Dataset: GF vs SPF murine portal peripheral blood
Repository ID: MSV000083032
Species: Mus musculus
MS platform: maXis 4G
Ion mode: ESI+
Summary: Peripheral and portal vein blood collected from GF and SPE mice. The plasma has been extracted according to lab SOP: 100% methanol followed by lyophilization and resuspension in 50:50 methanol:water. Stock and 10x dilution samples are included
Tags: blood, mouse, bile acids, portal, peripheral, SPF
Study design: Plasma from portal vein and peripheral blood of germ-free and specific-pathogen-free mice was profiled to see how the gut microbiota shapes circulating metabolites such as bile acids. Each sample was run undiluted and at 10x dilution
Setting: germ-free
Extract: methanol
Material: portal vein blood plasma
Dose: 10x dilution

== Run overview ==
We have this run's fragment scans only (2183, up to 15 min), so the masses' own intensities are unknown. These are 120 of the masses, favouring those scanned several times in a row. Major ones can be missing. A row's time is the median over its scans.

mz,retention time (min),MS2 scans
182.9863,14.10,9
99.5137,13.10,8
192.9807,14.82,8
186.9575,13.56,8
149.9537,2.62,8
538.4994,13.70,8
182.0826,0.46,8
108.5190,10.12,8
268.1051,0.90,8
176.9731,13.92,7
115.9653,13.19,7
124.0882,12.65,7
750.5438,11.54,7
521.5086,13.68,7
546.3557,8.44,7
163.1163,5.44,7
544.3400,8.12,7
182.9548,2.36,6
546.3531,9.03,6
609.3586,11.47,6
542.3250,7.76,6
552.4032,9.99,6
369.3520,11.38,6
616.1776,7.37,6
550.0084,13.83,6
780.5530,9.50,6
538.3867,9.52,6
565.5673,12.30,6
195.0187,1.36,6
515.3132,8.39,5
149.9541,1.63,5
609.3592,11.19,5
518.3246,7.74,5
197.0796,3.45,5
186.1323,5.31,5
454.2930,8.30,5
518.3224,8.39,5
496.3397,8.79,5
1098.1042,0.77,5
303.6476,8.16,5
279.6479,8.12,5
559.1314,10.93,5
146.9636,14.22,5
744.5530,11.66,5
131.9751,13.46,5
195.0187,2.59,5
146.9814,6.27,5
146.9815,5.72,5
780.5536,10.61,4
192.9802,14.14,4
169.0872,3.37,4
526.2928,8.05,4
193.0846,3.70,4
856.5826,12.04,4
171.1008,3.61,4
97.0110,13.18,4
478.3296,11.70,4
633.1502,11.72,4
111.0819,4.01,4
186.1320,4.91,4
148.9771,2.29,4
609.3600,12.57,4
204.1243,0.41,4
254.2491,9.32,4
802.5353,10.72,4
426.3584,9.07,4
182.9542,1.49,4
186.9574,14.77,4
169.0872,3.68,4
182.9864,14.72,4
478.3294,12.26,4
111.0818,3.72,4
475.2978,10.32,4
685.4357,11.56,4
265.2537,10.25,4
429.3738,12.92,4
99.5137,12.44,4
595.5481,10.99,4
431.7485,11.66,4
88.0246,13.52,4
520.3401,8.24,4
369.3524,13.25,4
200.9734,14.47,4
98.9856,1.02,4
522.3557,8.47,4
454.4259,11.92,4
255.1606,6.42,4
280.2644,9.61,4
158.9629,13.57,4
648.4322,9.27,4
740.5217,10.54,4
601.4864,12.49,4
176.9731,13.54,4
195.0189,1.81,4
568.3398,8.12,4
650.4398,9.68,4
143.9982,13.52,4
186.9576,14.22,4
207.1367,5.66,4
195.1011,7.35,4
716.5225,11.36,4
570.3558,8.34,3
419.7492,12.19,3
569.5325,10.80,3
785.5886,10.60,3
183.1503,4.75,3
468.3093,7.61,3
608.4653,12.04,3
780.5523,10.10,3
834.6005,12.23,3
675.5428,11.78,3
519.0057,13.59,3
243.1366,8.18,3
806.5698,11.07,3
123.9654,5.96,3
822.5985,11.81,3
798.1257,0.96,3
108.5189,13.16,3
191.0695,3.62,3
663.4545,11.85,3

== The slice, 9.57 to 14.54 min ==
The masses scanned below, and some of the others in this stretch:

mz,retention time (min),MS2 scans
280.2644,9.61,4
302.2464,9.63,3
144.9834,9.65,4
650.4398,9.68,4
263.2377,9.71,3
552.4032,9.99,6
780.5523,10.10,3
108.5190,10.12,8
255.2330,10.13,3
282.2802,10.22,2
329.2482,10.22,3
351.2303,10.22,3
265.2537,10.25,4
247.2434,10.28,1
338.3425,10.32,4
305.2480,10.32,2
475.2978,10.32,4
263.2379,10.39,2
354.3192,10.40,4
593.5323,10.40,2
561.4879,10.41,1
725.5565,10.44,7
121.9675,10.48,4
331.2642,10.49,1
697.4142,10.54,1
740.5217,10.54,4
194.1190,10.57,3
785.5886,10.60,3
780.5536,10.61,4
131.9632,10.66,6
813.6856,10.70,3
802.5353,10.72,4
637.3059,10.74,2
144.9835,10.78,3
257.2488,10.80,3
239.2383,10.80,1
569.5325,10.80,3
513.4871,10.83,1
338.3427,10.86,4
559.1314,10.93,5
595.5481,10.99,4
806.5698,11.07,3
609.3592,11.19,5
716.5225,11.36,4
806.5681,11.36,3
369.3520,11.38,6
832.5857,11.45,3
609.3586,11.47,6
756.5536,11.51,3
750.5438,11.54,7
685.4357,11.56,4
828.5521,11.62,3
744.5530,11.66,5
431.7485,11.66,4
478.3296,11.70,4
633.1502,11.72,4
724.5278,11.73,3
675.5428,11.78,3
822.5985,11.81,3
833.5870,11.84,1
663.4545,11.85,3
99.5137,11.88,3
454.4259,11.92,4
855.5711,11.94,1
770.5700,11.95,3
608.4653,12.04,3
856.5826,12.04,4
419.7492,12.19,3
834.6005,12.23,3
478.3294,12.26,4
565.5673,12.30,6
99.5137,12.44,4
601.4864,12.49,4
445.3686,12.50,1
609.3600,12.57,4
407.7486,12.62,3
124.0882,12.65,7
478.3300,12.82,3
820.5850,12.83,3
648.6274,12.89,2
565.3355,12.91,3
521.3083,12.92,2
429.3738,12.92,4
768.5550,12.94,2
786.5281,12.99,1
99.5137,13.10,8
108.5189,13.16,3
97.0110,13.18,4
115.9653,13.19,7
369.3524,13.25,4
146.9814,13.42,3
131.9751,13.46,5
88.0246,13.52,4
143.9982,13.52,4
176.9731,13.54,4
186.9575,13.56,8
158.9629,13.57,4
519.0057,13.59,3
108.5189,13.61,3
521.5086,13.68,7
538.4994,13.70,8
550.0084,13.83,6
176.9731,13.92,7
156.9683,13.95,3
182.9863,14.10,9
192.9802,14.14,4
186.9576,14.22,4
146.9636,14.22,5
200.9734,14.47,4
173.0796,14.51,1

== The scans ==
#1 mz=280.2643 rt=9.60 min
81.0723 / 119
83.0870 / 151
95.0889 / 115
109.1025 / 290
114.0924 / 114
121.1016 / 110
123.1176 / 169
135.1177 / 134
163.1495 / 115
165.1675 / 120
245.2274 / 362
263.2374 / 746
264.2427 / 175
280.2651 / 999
A weak lead: FA 18:2 amide, C18H33NO, [M+H]+. (p = 0.58).
Annotated peaks: 280.2651 precursor; 263.2374 C18H31O+ (loss of NH3); 245.2274 C18H29+ (loss of H2O + NH3); 163.1495 C12H19+ (loss of C6H15NO); 135.1177 C10H15+ (loss of C8H19NO); 123.1176 C9H15+ (loss of C9H19NO); 121.1016 C9H13+ (loss of C9H21NO); 114.0924 C6H12NO+ (loss of C12H22); 109.1025 C8H13+ (loss of C10H21NO); 83.0870 C6H11+ (loss of C12H23NO)

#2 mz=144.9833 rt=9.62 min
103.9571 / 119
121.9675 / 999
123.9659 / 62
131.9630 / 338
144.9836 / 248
Tentative composition C5H2N2NaS+. The call may need more than this one scan. Some main peaks are unassigned, so the spectrum may be mixed.

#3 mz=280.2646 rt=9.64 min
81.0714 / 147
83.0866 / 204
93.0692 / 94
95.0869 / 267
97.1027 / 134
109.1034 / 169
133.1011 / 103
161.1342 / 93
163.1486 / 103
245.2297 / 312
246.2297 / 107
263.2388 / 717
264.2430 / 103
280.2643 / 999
Tentative composition C18H34NO+.

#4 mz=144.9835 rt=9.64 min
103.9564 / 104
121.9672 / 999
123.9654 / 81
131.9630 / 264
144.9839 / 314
Tentative composition C5H2N2NaS+. The call may need more than this one scan. Some main peaks are unassigned, so the spectrum may be mixed.

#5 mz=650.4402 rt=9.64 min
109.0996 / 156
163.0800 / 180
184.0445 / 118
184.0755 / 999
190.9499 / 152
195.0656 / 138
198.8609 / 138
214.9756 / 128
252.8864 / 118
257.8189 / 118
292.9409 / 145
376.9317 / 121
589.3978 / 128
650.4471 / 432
Probably PC 25:1;O, C33H64NO9P, as [M+H]+.

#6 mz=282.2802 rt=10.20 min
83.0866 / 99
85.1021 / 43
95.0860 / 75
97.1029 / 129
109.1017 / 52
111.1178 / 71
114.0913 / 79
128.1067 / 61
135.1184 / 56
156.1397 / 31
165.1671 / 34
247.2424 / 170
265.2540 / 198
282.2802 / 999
A weak lead: FA 18:1 amide, C18H35NO, [M+H]+. (p = 0.57).
Annotated peaks: 282.2802 precursor; 265.2540 C18H33O+ (loss of NH3); 247.2424 C18H31+ (loss of H2O + NH3); 156.1397 C9H18NO+ (loss of C9H18); 135.1184 C10H15+; 114.0913 C6H12NO+ (loss of C12H24); 111.1178 C8H15+ (loss of C10H21NO); 109.1017 C8H13+ (loss of C10H23NO); 95.0860 C7H11+ (loss of C11H25NO); 85.1021 C6H13+ (loss of C12H23NO); 83.0866 C6H11+ (loss of C12H25NO)

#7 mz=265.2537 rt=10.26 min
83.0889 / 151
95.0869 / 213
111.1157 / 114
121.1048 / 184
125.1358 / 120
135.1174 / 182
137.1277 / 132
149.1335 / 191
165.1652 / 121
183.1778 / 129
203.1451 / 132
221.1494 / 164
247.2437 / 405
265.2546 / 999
Elutes with scan 6, and the two masses fit one molecule, C18H35NO, as [M+H]+ there and [M+H-NH3]+ here. That would make the ion C18H33O+.

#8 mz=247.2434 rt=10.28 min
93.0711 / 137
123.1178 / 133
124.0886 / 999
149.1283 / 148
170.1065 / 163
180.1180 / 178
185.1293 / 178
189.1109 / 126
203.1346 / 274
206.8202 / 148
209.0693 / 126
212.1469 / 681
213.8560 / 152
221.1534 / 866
Unassigned.

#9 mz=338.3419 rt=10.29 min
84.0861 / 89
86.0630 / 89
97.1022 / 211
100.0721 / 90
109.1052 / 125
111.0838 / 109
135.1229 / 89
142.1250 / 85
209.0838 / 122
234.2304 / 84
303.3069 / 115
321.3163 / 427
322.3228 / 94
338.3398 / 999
Tentative formulas, best first: C22H44NO+ 0.56. The first would be C22H43NO as [M+H]+. Assuming C22H44NO+: assigned product ions: 321.3163 C22H41O+, 303.3069 C22H39+, 97.1022 C7H13+. Neutral losses: NH3 to 321.3163, H2O + NH3 to 303.3069.

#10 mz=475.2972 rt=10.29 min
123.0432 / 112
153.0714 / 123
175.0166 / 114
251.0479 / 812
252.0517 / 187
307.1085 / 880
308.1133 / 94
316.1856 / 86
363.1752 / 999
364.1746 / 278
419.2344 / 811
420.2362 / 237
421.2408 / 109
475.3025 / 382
Tentative composition C28H44O4P+. A better scan would help confirm this.

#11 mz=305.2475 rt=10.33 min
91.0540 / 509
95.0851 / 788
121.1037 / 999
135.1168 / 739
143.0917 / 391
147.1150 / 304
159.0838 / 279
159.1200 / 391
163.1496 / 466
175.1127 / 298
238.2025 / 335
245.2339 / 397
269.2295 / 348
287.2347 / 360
Unassigned.

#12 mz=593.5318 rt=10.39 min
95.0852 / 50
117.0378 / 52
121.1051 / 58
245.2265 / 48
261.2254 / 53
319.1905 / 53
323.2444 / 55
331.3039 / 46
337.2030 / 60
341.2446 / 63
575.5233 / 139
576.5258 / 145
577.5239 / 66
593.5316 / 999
Neutral losses: H2O to 575.5233.

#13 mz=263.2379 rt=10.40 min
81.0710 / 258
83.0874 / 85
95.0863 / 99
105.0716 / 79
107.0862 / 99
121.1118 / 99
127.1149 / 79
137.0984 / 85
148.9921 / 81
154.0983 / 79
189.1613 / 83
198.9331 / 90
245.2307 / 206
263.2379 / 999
Composition C18H31O+; not identified further.

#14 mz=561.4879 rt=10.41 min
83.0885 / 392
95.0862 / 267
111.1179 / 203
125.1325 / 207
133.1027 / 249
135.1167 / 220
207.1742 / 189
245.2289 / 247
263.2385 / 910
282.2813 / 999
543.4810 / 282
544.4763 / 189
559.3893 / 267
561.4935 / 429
Tentative composition C36H65O4+.

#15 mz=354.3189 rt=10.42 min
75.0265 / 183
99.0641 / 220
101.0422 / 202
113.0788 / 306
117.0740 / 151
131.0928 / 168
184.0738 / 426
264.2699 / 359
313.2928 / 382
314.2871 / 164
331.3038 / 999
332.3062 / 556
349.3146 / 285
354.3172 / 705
Unassigned.

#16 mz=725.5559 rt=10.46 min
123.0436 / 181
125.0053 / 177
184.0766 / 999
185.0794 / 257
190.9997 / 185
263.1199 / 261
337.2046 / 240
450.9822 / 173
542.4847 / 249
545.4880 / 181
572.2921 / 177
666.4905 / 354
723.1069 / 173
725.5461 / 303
Tentative composition C41H78N2O6P+. A better scan would help confirm this.

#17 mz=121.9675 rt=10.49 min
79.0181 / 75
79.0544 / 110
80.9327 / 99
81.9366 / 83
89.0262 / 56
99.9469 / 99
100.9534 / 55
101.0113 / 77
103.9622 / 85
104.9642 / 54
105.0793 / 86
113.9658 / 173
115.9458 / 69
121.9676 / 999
Reads as inorganic or metal-containing ion. (p = 0.65)

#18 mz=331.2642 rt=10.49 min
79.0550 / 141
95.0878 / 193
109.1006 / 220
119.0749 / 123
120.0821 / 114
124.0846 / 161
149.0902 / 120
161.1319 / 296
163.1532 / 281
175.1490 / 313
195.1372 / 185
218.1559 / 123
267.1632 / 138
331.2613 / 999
Unassigned.

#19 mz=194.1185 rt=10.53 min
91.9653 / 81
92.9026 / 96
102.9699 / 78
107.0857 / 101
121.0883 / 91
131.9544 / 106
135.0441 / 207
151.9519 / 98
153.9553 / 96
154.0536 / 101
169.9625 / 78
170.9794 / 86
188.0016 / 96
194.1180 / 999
Tentative composition C11H16NO2+. The call may need more than this one scan.

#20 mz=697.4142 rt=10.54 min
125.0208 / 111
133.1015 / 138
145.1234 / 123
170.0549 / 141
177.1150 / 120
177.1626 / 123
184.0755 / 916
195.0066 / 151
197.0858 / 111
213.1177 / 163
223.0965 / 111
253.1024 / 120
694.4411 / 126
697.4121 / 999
Unassigned.

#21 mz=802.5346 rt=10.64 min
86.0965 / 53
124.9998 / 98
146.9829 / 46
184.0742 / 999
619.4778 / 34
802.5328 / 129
Tentative composition C44H78NNaO8P+. (p = 0.87).
Annotated peaks: 802.5328 precursor; 146.9829 C2H5NaO4P+; 86.0965 C5H12N+

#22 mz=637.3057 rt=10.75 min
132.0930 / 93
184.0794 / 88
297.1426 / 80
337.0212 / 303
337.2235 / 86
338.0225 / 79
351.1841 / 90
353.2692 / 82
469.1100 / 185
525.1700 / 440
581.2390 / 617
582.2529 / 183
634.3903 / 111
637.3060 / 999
No annotation.

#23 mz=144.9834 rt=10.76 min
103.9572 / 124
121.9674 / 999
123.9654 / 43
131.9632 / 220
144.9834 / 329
Tentative composition C5H2N2NaS+. The call may need more than this one scan. Some main peaks are unassigned, so the spectrum may be mixed.

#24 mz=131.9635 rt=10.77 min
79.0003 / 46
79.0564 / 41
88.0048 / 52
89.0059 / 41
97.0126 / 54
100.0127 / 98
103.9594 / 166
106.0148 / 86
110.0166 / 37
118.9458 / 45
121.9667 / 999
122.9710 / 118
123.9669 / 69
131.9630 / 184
Reads as inorganic or metal-containing ion. (p = 0.80)

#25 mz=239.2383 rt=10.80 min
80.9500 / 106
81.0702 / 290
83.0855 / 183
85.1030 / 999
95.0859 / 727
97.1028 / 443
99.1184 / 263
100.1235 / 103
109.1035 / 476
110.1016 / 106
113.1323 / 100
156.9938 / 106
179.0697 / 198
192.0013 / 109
Tentative composition C16H31O+.

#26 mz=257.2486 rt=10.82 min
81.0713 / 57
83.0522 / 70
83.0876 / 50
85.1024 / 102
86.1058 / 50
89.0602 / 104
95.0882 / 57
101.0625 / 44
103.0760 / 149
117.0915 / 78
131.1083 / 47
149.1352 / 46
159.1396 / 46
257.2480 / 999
Composition C16H33O2+; not identified further.

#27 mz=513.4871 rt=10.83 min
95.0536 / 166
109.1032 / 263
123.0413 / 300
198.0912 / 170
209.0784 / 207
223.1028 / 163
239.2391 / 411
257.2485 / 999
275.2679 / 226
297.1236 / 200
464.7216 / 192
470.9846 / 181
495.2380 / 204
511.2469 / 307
Tentative composition C32H65O4+. Some main peaks are unassigned, so the spectrum may be mixed.

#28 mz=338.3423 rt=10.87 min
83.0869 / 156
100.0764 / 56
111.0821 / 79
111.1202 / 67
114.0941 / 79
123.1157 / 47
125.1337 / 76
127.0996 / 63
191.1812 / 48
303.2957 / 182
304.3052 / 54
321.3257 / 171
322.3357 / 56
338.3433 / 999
Composition C22H44NO+; not identified further.

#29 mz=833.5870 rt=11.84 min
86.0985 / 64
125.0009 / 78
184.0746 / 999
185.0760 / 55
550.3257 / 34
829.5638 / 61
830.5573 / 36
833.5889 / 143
Lipid PC 40:7 (C48H82NO8P, [M+H]+); chains and positions are not fixed. What was isolated is the M+1 isotope of that ion. (p = 0.90)

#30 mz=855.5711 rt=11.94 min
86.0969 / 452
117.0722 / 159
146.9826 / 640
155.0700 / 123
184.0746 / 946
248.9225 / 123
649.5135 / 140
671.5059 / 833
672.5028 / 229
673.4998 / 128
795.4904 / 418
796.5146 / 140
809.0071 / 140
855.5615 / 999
Tentative composition C48H82NNaO8P+. What was isolated is the M+1 isotope of that ion. (p = 0.71)

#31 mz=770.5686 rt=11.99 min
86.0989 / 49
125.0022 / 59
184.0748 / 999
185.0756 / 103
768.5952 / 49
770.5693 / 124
Composition C43H81NO8P+; not identified further. A better scan would help confirm this. (p = 0.94).
Annotated peaks: 770.5693 precursor; 184.0748 C5H15NO4P+

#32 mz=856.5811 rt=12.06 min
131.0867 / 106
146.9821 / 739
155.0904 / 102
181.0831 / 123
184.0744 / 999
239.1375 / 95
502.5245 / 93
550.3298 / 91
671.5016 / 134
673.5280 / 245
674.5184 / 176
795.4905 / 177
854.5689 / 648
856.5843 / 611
Tentative composition C48H84NNaO8P+. A better scan would help confirm this. (p = 0.68).
Annotated peaks: 856.5843 precursor; 146.9821 C2H5NaO4P+; 131.0867 C10H11+

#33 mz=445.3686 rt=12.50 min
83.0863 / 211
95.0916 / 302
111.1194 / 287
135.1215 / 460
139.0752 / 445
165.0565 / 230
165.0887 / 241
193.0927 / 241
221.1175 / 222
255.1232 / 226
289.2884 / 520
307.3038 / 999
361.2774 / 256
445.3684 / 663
Tentative composition C29H49O3+. Some main peaks are unassigned, so the spectrum may be mixed.

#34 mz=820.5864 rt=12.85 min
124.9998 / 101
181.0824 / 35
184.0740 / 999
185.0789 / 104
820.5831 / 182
Composition C47H83NO8P+; not identified further. (p = 0.99). Class: Glycerophospholipids.
Annotated peaks: 820.5831 precursor; 184.0740 C5H15NO4P+; 124.9998 C2H6O4P+

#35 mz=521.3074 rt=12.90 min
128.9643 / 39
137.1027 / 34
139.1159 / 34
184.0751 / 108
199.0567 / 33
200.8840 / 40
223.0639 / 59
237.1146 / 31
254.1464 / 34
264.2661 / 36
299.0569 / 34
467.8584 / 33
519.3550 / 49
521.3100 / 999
Unassigned.

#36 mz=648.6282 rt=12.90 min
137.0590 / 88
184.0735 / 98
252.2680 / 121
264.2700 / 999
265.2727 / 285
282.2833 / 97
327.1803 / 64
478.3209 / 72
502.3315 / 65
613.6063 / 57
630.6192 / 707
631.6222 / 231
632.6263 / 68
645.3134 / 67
Level 3: Cer 18:1;O2/24:1 | C42H81NO3 | [M+H]+. Double-bond positions are not determined.
Annotated peaks: 630.6192 C42H80NO2+ (loss of H2O); 264.2700 C18H34N+

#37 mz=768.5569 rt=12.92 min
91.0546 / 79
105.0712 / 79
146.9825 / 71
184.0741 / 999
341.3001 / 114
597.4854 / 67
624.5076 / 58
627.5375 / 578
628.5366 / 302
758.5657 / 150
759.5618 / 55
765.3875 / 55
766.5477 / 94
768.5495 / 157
Composition C43H79NO8P+; not identified further. (p = 0.99).
Annotated peaks: 628.5366 C40H70NO4+ (loss of C3H9O4P); 627.5375 C41H71O4+ (loss of C2H8NO4P); 184.0741 C5H15NO4P+; 105.0712 C8H9+; 91.0546 C7H7+

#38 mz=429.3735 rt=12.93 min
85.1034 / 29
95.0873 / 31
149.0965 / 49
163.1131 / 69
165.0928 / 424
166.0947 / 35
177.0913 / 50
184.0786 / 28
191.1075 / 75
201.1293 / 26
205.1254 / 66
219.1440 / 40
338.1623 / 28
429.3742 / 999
Composition C29H49O2+; not identified further. (p = 0.98). Class: Prenol lipids.
Ranked candidates for C29H48O2 [M+H]+: 26% Cc1c(C)c2c(c(C)c1O)CCC(C)(C=CCC(C)CCCC(C)CCCC(C)C)O2; 74% not listed
Annotated peaks: 429.3742 precursor; 201.1293 C14H17O+; 191.1075 C12H15O2+; 177.0913 C11H13O2+; 165.0928 C10H13O2+; 163.1131 C11H15O+; 149.0965 C10H13O+

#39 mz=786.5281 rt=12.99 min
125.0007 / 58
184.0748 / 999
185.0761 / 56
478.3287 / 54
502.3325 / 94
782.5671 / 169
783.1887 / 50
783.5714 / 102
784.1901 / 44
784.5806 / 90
Likely formula C42H76NO10P ([M+H]+, ion C42H77NO10P+). (p = 0.73). Class: Glycerophospholipids.
Annotated peaks: 502.3325 C26H49NO6P+; 184.0748 C5H15NO4P+; 125.0007 C2H6O4P+

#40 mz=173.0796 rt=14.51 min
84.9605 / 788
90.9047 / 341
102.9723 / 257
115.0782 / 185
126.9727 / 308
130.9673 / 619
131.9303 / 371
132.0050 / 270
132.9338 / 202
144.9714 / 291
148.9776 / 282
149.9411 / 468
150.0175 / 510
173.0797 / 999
No annotation.

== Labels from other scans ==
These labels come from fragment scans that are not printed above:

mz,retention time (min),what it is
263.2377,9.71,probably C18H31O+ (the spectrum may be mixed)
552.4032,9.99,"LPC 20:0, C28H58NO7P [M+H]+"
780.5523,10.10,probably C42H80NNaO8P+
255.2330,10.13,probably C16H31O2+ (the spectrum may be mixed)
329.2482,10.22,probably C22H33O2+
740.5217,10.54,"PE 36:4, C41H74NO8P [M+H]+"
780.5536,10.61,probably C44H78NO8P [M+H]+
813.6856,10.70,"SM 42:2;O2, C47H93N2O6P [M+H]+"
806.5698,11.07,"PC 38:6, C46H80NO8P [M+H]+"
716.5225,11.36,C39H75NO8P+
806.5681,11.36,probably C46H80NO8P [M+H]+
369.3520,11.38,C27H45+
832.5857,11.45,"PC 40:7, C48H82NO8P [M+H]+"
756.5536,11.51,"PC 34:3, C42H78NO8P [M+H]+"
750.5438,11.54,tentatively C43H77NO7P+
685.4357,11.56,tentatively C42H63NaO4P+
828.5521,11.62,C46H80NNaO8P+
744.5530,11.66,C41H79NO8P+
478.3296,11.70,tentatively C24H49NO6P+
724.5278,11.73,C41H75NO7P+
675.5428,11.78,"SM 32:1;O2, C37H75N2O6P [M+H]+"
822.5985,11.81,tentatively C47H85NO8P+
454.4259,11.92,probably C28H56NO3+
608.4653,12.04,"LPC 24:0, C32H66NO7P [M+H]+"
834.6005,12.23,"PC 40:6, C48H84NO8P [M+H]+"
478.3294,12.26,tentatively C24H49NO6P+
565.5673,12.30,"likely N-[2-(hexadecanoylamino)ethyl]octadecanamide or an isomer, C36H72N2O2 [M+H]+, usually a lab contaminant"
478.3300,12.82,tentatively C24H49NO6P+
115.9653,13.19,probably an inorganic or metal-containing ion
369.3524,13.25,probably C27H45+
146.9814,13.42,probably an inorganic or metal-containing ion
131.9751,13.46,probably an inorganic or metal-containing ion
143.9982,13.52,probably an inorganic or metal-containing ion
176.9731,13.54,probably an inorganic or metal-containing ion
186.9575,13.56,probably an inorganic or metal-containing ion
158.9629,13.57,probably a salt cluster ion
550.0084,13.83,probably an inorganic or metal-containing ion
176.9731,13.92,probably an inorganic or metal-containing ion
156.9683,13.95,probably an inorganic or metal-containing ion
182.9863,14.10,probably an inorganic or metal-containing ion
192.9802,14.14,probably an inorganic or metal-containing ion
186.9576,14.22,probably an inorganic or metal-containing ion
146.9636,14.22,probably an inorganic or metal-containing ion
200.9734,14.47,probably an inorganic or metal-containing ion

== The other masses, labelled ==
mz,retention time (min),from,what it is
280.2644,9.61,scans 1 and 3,"tentatively FA 18:2 amide, C18H33NO [M+H]+"
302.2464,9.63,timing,probably [M+Na]+ of the molecule that gives 280.2644 (tentatively FA 18:2 amide)
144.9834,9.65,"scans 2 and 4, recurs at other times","tentatively C5H2N2NaS+ (the spectrum may be mixed) (perhaps background, or a peak's tail)"
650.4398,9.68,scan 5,"likely PC 25:1;O, C33H64NO9P [M+H]+"
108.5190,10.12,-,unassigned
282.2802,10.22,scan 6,"tentatively FA 18:1 amide, C18H35NO [M+H]+, usually a lab contaminant"
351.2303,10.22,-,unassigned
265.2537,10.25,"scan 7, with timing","probably [M+H-NH3]+ of the molecule that gives 282.2802 (tentatively FA 18:1 amide), usually a lab contaminant"
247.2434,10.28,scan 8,unassigned
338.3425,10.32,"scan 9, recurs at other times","unassigned (perhaps background, or a peak's tail)"
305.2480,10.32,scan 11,unassigned
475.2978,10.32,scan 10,tentatively C28H44O4P+
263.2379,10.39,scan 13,probably C18H31O+
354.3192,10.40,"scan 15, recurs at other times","unassigned (perhaps background, or a peak's tail)"
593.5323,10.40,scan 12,unassigned
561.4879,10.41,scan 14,tentatively C36H65O4+
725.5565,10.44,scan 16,tentatively C41H78N2O6P+
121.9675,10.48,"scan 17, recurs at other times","probably an inorganic or metal-containing ion (perhaps background, or a peak's tail)"
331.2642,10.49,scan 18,unassigned
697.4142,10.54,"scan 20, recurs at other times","unassigned (perhaps background, or a peak's tail)"
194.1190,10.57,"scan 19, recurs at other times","tentatively C11H16NO2+ (perhaps background, or a peak's tail)"
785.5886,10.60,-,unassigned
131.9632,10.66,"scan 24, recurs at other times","probably an inorganic or metal-containing ion (perhaps background, or a peak's tail)"
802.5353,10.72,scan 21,tentatively C44H78NNaO8P+
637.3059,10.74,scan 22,unassigned
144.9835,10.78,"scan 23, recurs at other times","tentatively C5H2N2NaS+ (the spectrum may be mixed) (perhaps background, or a peak's tail)"
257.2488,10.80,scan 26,probably C16H33O2+
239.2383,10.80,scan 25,tentatively C16H31O+
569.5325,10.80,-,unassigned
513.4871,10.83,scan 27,tentatively C32H65O4+ (the spectrum may be mixed)
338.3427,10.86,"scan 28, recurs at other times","probably C22H44NO+ (perhaps background, or a peak's tail)"
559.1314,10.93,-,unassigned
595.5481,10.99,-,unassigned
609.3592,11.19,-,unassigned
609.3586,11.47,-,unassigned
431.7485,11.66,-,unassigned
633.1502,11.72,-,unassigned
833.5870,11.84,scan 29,perhaps an isotope peak of C48H83NO8P+
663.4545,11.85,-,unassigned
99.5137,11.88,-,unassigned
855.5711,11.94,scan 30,perhaps an isotope peak of C48H82NNaO8P+
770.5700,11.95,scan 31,probably C43H81NO8P+
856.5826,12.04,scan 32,tentatively C48H84NNaO8P+
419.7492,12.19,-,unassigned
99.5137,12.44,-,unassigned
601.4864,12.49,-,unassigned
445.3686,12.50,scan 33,tentatively C29H49O3+ (the spectrum may be mixed)
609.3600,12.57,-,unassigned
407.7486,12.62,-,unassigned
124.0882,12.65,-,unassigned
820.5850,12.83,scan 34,C47H83NO8P+
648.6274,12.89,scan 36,"Cer 18:1;O2/24:1, C42H81NO3 [M+H]+"
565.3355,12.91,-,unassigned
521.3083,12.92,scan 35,unassigned
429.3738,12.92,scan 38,C29H49O2+
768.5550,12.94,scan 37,C43H79NO8P+
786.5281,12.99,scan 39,probably C42H76NO10P [M+H]+
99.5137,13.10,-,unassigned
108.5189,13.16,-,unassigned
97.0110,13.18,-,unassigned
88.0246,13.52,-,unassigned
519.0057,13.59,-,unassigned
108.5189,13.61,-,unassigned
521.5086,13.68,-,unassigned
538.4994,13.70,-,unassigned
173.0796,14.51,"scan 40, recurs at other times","unassigned (perhaps background, or a peak's tail)"

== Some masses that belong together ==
- At 9.61 min, 2 masses probably come from one molecule, tentatively FA 18:2 amide (C18H33NO): 280.2644 [M+H]+ and 302.2464 [M+Na]+.
- At 10.22 min, 2 masses probably come from one molecule, tentatively FA 18:1 amide (C18H35NO), usually a lab contaminant: 282.2802 [M+H]+ and 265.2537 [M+H-NH3]+.